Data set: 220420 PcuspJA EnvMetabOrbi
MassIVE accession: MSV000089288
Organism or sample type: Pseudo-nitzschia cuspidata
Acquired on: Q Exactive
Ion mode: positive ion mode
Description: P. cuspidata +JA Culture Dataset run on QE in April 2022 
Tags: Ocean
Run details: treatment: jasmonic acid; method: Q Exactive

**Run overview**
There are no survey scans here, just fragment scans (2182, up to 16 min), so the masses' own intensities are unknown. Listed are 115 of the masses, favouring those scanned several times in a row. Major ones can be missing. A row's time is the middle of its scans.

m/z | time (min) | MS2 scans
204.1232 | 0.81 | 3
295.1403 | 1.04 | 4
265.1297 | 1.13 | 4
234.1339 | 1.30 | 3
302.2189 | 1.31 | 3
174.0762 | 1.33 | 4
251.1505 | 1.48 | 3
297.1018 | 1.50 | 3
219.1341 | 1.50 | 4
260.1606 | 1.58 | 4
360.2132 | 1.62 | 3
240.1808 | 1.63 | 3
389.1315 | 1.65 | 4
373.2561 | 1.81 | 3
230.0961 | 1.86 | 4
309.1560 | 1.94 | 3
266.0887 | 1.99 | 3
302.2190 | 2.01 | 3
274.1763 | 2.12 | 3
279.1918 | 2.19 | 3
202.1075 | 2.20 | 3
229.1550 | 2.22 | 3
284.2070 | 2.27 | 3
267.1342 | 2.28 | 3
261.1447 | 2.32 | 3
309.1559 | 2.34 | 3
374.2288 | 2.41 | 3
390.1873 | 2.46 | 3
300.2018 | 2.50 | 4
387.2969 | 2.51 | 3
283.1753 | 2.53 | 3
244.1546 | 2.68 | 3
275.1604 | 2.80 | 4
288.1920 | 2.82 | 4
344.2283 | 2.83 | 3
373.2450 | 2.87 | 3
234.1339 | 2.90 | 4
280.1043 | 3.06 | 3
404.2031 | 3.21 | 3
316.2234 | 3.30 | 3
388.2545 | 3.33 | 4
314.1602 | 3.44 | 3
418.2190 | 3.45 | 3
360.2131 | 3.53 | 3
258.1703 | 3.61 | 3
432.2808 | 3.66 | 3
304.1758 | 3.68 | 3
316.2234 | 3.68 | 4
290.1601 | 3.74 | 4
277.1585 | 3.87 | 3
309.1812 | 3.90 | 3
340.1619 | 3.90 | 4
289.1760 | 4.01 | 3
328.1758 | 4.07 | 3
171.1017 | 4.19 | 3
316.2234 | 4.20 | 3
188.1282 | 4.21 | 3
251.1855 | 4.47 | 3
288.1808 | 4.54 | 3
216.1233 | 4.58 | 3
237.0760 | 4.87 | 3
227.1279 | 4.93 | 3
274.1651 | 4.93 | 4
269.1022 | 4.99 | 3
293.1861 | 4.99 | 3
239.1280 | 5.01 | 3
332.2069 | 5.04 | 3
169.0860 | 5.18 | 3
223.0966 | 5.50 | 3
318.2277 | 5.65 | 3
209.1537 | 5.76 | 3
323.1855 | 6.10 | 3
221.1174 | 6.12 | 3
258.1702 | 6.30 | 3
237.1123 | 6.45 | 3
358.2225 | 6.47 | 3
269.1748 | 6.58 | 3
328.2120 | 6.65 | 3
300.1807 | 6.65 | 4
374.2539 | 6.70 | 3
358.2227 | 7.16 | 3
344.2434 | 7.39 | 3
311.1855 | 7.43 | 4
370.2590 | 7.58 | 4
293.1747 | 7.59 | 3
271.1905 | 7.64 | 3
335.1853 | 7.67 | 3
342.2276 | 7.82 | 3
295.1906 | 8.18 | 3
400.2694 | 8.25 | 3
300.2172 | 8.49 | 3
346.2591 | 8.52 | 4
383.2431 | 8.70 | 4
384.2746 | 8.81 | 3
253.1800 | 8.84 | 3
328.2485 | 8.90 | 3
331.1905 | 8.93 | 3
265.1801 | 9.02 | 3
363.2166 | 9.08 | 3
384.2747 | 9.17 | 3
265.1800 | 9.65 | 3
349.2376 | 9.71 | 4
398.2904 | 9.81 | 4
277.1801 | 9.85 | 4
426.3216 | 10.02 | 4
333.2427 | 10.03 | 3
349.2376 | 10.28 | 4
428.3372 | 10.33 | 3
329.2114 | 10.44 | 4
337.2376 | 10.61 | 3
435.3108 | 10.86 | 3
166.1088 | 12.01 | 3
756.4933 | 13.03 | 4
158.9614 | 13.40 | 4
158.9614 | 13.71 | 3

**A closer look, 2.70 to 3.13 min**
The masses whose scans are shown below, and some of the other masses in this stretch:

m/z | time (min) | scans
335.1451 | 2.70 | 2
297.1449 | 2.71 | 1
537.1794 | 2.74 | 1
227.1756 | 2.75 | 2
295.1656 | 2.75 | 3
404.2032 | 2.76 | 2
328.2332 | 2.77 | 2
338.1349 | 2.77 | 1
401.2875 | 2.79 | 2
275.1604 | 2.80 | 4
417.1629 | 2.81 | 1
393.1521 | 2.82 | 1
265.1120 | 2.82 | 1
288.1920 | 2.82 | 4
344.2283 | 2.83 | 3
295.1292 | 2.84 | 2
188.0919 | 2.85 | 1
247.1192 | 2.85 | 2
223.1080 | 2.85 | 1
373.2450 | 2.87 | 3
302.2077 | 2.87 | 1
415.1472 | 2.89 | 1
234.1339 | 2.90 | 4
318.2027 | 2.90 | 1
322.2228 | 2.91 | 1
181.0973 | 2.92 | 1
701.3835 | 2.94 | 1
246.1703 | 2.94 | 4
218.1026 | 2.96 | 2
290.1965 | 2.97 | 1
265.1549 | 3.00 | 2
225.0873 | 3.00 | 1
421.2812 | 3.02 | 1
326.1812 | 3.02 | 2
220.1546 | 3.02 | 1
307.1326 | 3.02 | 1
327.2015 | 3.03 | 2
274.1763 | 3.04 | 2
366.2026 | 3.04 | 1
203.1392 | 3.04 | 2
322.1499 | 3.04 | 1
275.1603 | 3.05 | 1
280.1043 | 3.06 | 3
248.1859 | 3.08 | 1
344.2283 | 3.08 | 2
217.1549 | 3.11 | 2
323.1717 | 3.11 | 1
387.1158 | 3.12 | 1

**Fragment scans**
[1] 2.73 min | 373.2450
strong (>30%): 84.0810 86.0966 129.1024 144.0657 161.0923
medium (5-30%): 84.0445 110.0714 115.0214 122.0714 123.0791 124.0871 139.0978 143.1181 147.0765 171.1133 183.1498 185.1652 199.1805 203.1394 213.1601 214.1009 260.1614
Ion C17H33N4O5+, likely [M+H]+ of C17H32N4O5; structure open.
Peak assignments: 84.0445: C4H6NO+; 84.0810: C5H10N+; 86.0966: C5H12N+; 110.0714: C5H8N3+; 122.0714: C6H8N3+; 124.0871: C6H10N3+; 129.1024: C6H13N2O+; 139.0978: C6H11N4+; 143.1181: C7H15N2O+; 144.0657: C6H10NO3+; 147.0765: C5H11N2O3+; 161.0923: C6H13N2O3+; 171.1133: C8H15N2O2+; 183.1498: C10H19N2O+; 185.1652: C10H21N2O+; 199.1805: C11H23N2O+; 203.1394: C9H19N2O3+; 213.1601: C11H21N2O2+; 260.1614: C11H22N3O4+

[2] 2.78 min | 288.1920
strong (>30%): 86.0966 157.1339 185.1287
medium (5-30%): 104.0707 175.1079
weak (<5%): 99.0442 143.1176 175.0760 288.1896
Ion C13H26N3O4+, likely [M+H]+ of C13H25N3O4; structure open.
Peak assignments: 86.0966: C5H12N+; 104.0707: C4H10NO2+; 157.1339: C8H17N2O+; 175.1079: C7H15N2O3+; 185.1287: C9H17N2O2+; 288.1896: precursor

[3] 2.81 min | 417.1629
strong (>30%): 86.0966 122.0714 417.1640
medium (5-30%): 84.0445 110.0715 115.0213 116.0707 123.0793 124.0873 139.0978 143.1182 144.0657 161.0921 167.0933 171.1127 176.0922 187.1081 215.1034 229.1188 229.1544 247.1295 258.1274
Fragments with one fitting formula: 171.1127 C8H15N2O2+, 167.0933 C7H11N4O+, 161.0921 C6H13N2O3+, 144.0657 C6H10NO3+, 143.1182 C7H15N2O+, 139.0978 C6H11N4+, 124.0873 C6H10N3+, 122.0714 C6H8N3+, 116.0707 C5H10NO2+, 110.0715 C5H8N3+, 86.0966 C5H12N+, 84.0445 C4H6NO+. Possible markers: 110.0715 (histidine immonium), 86.0966 (leucine or isoleucine immonium). Candidate ion formulas, none certain: C17H29N4O4S2+, score 0.31. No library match.

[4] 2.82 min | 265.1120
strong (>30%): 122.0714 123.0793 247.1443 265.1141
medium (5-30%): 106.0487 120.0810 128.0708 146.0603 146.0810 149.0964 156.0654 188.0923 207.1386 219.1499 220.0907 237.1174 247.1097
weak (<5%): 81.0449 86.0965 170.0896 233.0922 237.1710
Losses from the precursor: CO to 237.1174, CH3NO to 220.0907. Fragments with one fitting formula: 149.0964 C10H13O+, 122.0714 C6H8N3+, 120.0810 C8H10N+, 86.0965 C5H12N+, 81.0449 C4H5N2+. Possible markers: 120.0810 (phenylalanine immonium). No formula scored well. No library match.

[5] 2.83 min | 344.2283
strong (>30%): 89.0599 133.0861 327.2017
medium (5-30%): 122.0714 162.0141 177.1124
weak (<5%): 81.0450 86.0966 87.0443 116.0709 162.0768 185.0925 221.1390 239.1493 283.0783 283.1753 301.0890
C14H30O8, seen as [M+NH4]+; assigned to heptaethylene glycol, OCCOCCOCCOCCOCCOCCOCCO. Class: Organooxygen compounds.
Ranked candidates for C14H30O8 [M+NH4]+: heptaethylene glycol, OCCOCCOCCOCCOCCOCCOCCO, p=0.93; something else, p=0.07
Peak assignments: 89.0599: C4H9O2+ from *CCOCCO; 177.1124: C8H17O4+ from *CCOCCOCCOCCO; 327.2017: C14H31O8+ loss of NH3

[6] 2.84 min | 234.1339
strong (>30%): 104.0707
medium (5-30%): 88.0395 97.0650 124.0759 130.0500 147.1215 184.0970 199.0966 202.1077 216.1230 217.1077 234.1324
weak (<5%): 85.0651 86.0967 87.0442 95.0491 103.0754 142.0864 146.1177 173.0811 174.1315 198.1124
Ion C10H20NO5+, likely [M+H]+ of C10H19NO5; structure open. Class: Carboxylic acids and derivatives.
Ranked candidates for C10H19NO5 [M+H]+: Methyl pantothenate, COC(=O)CCNC(=O)C(O)C(C)(C)CO, p=0.43; something else, p=0.57
Peak assignments: 86.0967: C5H12N+; 88.0395: C3H6NO2+; 97.0650: C6H9O+; 104.0707: C4H10NO2+; 124.0759: C7H10NO+; 130.0500: C5H8NO3+; 173.0811: C8H13O4+ loss of C2H7NO; 184.0970: C9H14NO3+; 198.1124: C10H16NO3+ loss of 2 H2O; 199.0966: C10H15O4+ loss of H2O + NH3; 202.1077: C9H16NO4+ loss of CH4O; 216.1230: C10H18NO4+ loss of H2O; 217.1077: C10H17O5+ loss of NH3; 234.1324: precursor

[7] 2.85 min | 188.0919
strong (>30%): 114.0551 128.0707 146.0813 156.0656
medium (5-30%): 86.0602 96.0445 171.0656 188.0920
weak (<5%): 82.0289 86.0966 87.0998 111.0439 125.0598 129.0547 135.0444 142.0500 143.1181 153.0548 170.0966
Ion formula C8H14NO4+; adduct and structure open.
Peak assignments: 82.0289: C4H4NO+; 86.0602: C4H8NO+; 96.0445: C5H6NO+ loss of C3H8O3; 114.0551: C5H8NO2+ loss of C3H6O2; 125.0598: C7H9O2+ loss of CH5NO2; 128.0707: C6H10NO2+ loss of C2H4O2; 129.0547: C6H9O3+ loss of C2H5NO; 146.0813: C6H12NO3+ loss of C2H2O; 156.0656: C7H10NO3+ loss of CH4O; 171.0656: C8H11O4+ loss of NH3; 188.0920: precursor

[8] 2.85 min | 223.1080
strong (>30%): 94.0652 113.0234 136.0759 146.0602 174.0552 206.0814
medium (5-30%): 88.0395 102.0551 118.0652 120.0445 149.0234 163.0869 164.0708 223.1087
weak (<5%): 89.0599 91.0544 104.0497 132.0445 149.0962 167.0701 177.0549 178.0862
Ion C11H15N2O3+, likely [M+H]+ of C11H14N2O3; structure open. Class: Organooxygen compounds.
Ranked candidates for C11H14N2O3 [M+H]+: methyl 2-amino-4-(2-aminophenyl)-4-oxobutanoate, COC(=O)C(N)CC(=O)c1ccccc1N (in silico), p=0.22; something else, p=0.78
Peak assignments: 88.0395: C3H6NO2+; 94.0652: C6H8N+; 102.0551: C4H8NO2+; 113.0234: C5H5O3+; 118.0652: C8H8N+; 120.0445: C7H6NO+; 136.0759: C8H10NO+ loss of C3H5NO2; 146.0602: C9H8NO+ loss of C2H7NO2; 149.0234: C8H5O3+ loss of C3H10N2; 163.0869: C9H11N2O+ loss of C2H4O2; 164.0708: C9H10NO2+ loss of C2H5NO; 174.0552: C10H8NO2+; 206.0814: C11H12NO3+ loss of NH3; 223.1087: precursor

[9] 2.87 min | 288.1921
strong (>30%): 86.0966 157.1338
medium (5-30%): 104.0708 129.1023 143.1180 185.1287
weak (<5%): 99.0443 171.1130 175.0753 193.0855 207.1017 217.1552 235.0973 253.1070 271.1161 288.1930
Ion C13H26N3O4+, likely [M+H]+ of C13H25N3O4; structure open. Class: Polypeptides.
Peak assignments: 86.0966: C5H12N+; 104.0708: C4H10NO2+; 129.1023: C6H13N2O+; 143.1180: C7H15N2O+; 157.1338: C8H17N2O+; 185.1287: C9H17N2O2+; 288.1930: precursor

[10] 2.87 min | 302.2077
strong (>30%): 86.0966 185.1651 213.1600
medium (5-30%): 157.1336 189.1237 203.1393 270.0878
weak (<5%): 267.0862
Ion C14H28N3O4+, likely [M+H]+ of C14H27N3O4; structure open. Class: Polypeptides.
Peak assignments: 86.0966: C5H12N+; 157.1336: C8H17N2O+; 185.1651: C10H21N2O+; 189.1237: C8H17N2O3+; 203.1393: C9H19N2O3+ loss of C5H9NO; 213.1600: C11H21N2O2+ loss of C3H7NO2

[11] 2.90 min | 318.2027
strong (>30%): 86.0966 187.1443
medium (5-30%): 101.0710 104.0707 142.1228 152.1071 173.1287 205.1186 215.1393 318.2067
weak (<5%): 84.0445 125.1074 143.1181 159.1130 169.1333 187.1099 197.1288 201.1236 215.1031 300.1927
Ion C14H28N3O5+, likely [M+H]+ of C14H27N3O5; structure open.
Peak assignments: 86.0966: C5H12N+; 101.0710: C4H9N2O+; 104.0707: C4H10NO2+; 142.1228: C8H16NO+; 152.1071: C9H14NO+; 169.1333: C9H17N2O+; 173.1287: C8H17N2O2+; 187.1443: C9H19N2O2+; 205.1186: C8H17N2O4+; 215.1393: C10H19N2O3+

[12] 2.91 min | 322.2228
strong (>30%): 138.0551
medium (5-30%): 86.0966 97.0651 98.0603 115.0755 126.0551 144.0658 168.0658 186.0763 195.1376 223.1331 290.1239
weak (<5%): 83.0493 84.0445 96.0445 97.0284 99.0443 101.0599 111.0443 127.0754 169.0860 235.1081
Ion formula C15H32NO6+; adduct and structure open. This scan alone may not settle the call.
Peak assignments: 97.0284: C5H5O2+; 97.0651: C6H9O+; 115.0755: C6H11O2+; 168.0658: C8H10NO3+; 169.0860: C9H13O3+; 195.1376: C12H19O2+; 223.1331: C13H19O3+

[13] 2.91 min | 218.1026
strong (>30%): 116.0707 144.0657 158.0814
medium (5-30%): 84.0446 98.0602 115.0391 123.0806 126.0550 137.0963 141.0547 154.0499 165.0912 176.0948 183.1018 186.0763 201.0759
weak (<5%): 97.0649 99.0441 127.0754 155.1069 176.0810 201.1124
Ion C9H16NO5+, likely [M+H]+ of C9H15NO5; structure open. Class: Carboxylic acids and derivatives.
Ranked candidates for C9H15NO5 [M+H]+: dimethyl (2S)-2-acetamidopentanedioate, COC(=O)CCC(NC(C)=O)C(=O)OC, p=0.17; 2-(propanoylamino)hexanedioic acid, CCC(=O)NC(CCCC(=O)O)C(=O)O (in silico), p=0.05; something else, p=0.78
Peak assignments: 84.0446: C4H6NO+; 98.0602: C5H8NO+; 115.0391: C5H7O3+; 116.0707: C5H10NO2+; 126.0550: C6H8NO2+ loss of C3H8O3; 141.0547: C7H9O3+ loss of C2H7NO2; 144.0657: C6H10NO3+ loss of C3H6O2; 154.0499: C7H8NO3+; 158.0814: C7H12NO3+ loss of C2H4O2; 186.0763: C8H12NO4+ loss of CH4O; 201.0759: C9H13O5+ loss of NH3

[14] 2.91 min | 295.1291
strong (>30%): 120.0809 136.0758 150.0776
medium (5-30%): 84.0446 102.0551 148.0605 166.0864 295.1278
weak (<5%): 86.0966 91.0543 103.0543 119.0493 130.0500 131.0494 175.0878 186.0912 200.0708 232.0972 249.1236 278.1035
[M+H]+ of C14H18N2O5, probably Glutamylphenylalanine, NC(CCC(=O)NC(Cc1ccccc1)C(=O)O)C(=O)O. Class: Carboxylic acids and derivatives.
Ranked candidates for C14H18N2O5 [M+H]+: Glutamylphenylalanine, NC(CCC(=O)NC(Cc1ccccc1)C(=O)O)C(=O)O, p=0.76; something else, p=0.24
Peak assignments: 84.0446: C4H6NO+; 102.0551: C4H8NO2+ from *CCC(N)C(=O)O; 120.0809: C8H10N+ phenylalanine immonium; 136.0758: C8H10NO+; 148.0605: C5H10NO4+; 166.0864: C9H12NO2+ from *NC(Cc1ccccc1)C(=O)O; 295.1278: precursor

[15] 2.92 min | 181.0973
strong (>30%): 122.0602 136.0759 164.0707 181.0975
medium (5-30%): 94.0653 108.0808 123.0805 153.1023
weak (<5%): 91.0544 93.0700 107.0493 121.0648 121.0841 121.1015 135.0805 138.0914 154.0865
Ion formula C9H13N2O2+; adduct and structure open.
Peak assignments: 93.0700: C7H9+ loss of C2H4N2O2; 94.0653: C6H8N+ loss of C3H5NO2; 108.0808: C7H10N+ loss of C2H3NO2; 121.0648: C8H9O+ loss of CH4N2O; 122.0602: C7H8NO+ loss of C2H5NO; 136.0759: C8H10NO+ loss of CH3NO; 138.0914: C8H12NO+ loss of HNCO; 153.1023: C8H13N2O+ loss of CO; 164.0707: C9H10NO2+ loss of NH3; 181.0975: precursor

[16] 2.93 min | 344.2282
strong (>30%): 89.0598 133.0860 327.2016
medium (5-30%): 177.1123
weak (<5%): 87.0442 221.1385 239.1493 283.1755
C14H30O8, seen as [M+NH4]+; assigned to heptaethylene glycol, OCCOCCOCCOCCOCCOCCOCCO.
Ranked candidates for C14H30O8 [M+NH4]+: heptaethylene glycol, OCCOCCOCCOCCOCCOCCOCCO, p=0.96; something else, p=0.04
Peak assignments: 89.0598: C4H9O2+ from *CCOCCO; 177.1123: C8H17O4+ from *CCOCCOCCOCCO; 327.2016: C14H31O8+ loss of NH3

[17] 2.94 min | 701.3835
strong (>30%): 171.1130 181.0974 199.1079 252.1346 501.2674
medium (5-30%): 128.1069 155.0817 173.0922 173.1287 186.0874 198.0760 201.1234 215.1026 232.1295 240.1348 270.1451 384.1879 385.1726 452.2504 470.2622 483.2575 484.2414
Fragments with one fitting formula: 173.1287 C8H17N2O2+, 173.0922 C7H13N2O3+, 171.1130 C8H15N2O2+, 155.0817 C7H11N2O2+, 128.1069 C7H14NO+. Candidate ion formulas, none certain: C39H50FN6O5+, score 0.39. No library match.

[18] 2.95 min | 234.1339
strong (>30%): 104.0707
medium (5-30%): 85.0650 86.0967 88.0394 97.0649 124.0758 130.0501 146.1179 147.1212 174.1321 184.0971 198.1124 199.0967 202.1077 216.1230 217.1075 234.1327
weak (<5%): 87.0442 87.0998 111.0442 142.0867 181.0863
[M+H]+ of C10H19NO5; a weak lead is Methyl pantothenate, COC(=O)CCNC(=O)C(O)C(C)(C)CO or something close to it. Class: Carboxylic acids and derivatives.
Ranked candidates for C10H19NO5 [M+H]+: Methyl pantothenate, COC(=O)CCNC(=O)C(O)C(C)(C)CO, p=0.43; something else, p=0.57
Peak assignments: 85.0650: C5H9O+; 86.0967: C5H12N+; 87.0442: C4H7O2+; 88.0394: C3H6NO2+; 97.0649: C6H9O+; 104.0707: C4H10NO2+; 111.0442: C6H7O2+; 124.0758: C7H10NO+; 130.0501: C5H8NO3+; 142.0867: C7H12NO2+ loss of C3H8O3; 146.1179: C7H16NO2+ loss of C3H4O3; 181.0863: C10H13O3+ loss of 2 H2O + NH3; 184.0971: C9H14NO3+; 198.1124: C10H16NO3+ loss of 2 H2O; 199.0967: C10H15O4+ loss of H2O + NH3; 202.1077: C9H16NO4+ loss of CH4O; 216.1230: C10H18NO4+ loss of H2O; 217.1075: C10H17O5+ loss of NH3; 234.1327: precursor

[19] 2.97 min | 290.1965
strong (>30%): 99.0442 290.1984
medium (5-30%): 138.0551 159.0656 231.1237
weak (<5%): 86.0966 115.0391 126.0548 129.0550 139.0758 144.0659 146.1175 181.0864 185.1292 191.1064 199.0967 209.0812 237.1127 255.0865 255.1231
Ion formula C14H28NO5+; adduct and structure open.
Peak assignments: 86.0966: C5H12N+; 99.0442: C5H7O2+; 138.0551: C7H8NO2+; 159.0656: C7H11O4+; 231.1237: C11H19O5+ loss of C3H9N; 290.1984: precursor

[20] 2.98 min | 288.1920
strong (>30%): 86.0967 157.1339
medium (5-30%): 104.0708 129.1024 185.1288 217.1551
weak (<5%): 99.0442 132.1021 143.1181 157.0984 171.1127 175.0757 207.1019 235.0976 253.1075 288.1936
Ion C13H26N3O4+, likely [M+H]+ of C13H25N3O4; structure open. Class: Polypeptides.
Peak assignments: 86.0967: C5H12N+; 104.0708: C4H10NO2+; 129.1024: C6H13N2O+; 143.1181: C7H15N2O+; 157.1339: C8H17N2O+; 185.1288: C9H17N2O2+; 217.1551: C10H21N2O3+ loss of C3H5NO; 288.1936: precursor

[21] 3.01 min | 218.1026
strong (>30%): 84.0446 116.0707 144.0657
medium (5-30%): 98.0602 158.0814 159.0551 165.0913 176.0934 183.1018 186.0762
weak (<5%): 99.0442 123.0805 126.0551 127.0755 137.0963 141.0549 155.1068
Ion C9H16NO5+, likely [M+H]+ of C9H15NO5; structure open. Class: Carboxylic acids and derivatives.
Ranked candidates for C9H15NO5 [M+H]+: dimethyl (2S)-2-acetamidopentanedioate, COC(=O)CCC(NC(C)=O)C(=O)OC, p=0.17; 2-(propanoylamino)hexanedioic acid, CCC(=O)NC(CCCC(=O)O)C(=O)O (in silico), p=0.05; something else, p=0.78
Peak assignments: 84.0446: C4H6NO+; 98.0602: C5H8NO+; 116.0707: C5H10NO2+; 144.0657: C6H10NO3+ loss of C3H6O2; 158.0814: C7H12NO3+ loss of C2H4O2; 186.0762: C8H12NO4+ loss of CH4O

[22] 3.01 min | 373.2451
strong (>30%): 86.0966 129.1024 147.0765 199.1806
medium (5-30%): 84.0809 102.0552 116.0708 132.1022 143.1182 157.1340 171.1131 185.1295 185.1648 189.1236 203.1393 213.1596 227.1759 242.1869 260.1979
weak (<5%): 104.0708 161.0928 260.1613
Ion C17H33N4O5+, likely [M+H]+ of C17H32N4O5; structure open.
Peak assignments: 84.0809: C5H10N+; 86.0966: C5H12N+; 102.0552: C4H8NO2+; 116.0708: C5H10NO2+; 129.1024: C6H13N2O+; 132.1022: C6H14NO2+; 143.1182: C7H15N2O+; 147.0765: C5H11N2O3+; 157.1340: C8H17N2O+; 161.0928: C6H13N2O3+; 171.1131: C8H15N2O2+; 185.1295: C9H17N2O2+; 185.1648: C10H21N2O+; 189.1236: C8H17N2O3+; 199.1806: C11H23N2O+; 203.1393: C9H19N2O3+; 213.1596: C11H21N2O2+; 227.1759: C12H23N2O2+; 242.1869: C12H24N3O2+; 260.1613: C11H22N3O4+; 260.1979: C12H26N3O3+

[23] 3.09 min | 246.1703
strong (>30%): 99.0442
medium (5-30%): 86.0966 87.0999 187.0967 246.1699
Ion formula C12H24NO4+; adduct and structure open.
Peak assignments: 86.0966: C5H12N+; 99.0442: C5H7O2+; 187.0967: C9H15O4+ loss of C3H9N; 246.1699: precursor

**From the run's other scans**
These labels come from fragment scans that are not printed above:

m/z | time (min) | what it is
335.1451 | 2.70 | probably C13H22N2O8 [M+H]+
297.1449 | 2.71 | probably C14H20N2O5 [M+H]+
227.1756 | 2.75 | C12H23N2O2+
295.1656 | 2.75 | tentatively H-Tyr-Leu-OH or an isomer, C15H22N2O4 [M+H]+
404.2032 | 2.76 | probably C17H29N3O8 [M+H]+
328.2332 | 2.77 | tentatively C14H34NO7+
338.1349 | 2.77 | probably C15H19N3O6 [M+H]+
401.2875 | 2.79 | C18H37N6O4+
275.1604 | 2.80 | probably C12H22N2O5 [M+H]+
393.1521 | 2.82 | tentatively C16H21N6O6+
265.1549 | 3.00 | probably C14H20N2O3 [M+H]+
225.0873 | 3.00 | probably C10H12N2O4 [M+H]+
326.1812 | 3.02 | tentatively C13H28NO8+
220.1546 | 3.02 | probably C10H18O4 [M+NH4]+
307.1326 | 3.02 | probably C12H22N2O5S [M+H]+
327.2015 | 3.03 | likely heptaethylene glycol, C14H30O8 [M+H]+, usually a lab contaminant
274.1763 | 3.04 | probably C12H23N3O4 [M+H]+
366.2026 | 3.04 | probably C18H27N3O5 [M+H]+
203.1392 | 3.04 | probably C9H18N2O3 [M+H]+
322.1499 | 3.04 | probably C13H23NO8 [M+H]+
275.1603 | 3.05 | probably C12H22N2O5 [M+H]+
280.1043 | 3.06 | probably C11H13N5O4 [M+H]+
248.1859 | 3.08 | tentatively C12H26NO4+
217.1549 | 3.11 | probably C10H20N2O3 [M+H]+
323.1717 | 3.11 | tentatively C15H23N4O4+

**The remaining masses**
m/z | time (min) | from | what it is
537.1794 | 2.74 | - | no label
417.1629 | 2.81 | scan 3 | no label
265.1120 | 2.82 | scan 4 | no label
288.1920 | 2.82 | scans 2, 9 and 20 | probably C13H25N3O4 [M+H]+
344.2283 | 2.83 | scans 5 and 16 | heptaethylene glycol, C14H30O8 [M+NH4]+, usually a lab contaminant
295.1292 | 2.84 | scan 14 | likely Glutamylphenylalanine, C14H18N2O5 [M+H]+
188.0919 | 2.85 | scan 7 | C8H14NO4+
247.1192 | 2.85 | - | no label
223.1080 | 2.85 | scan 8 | probably C11H14N2O3 [M+H]+
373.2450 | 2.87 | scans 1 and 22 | probably C17H32N4O5 [M+H]+
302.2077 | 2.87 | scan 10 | probably C14H27N3O4 [M+H]+
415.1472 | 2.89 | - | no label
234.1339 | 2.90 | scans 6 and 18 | tentatively Methyl pantothenate or an isomer, C10H19NO5 [M+H]+
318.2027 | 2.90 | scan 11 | probably C14H27N3O5 [M+H]+
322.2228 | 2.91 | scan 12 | probably C15H32NO6+
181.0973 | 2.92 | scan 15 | C9H13N2O2+
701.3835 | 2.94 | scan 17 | no label
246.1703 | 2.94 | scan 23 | C12H24NO4+
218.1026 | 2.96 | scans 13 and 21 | probably C9H15NO5 [M+H]+
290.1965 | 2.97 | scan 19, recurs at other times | C14H28NO5+ (perhaps background, or a peak's tail)
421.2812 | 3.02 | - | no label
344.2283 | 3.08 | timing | probably [M+NH4]+ of the molecule that gives 327.2015 (likely heptaethylene glycol), usually a lab contaminant
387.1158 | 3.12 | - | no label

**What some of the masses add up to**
- At 3.03 min, 2 masses probably come from one molecule, likely heptaethylene glycol (C14H30O8), usually a lab contaminant: 327.2015 [M+H]+ and 344.2283 [M+NH4]+.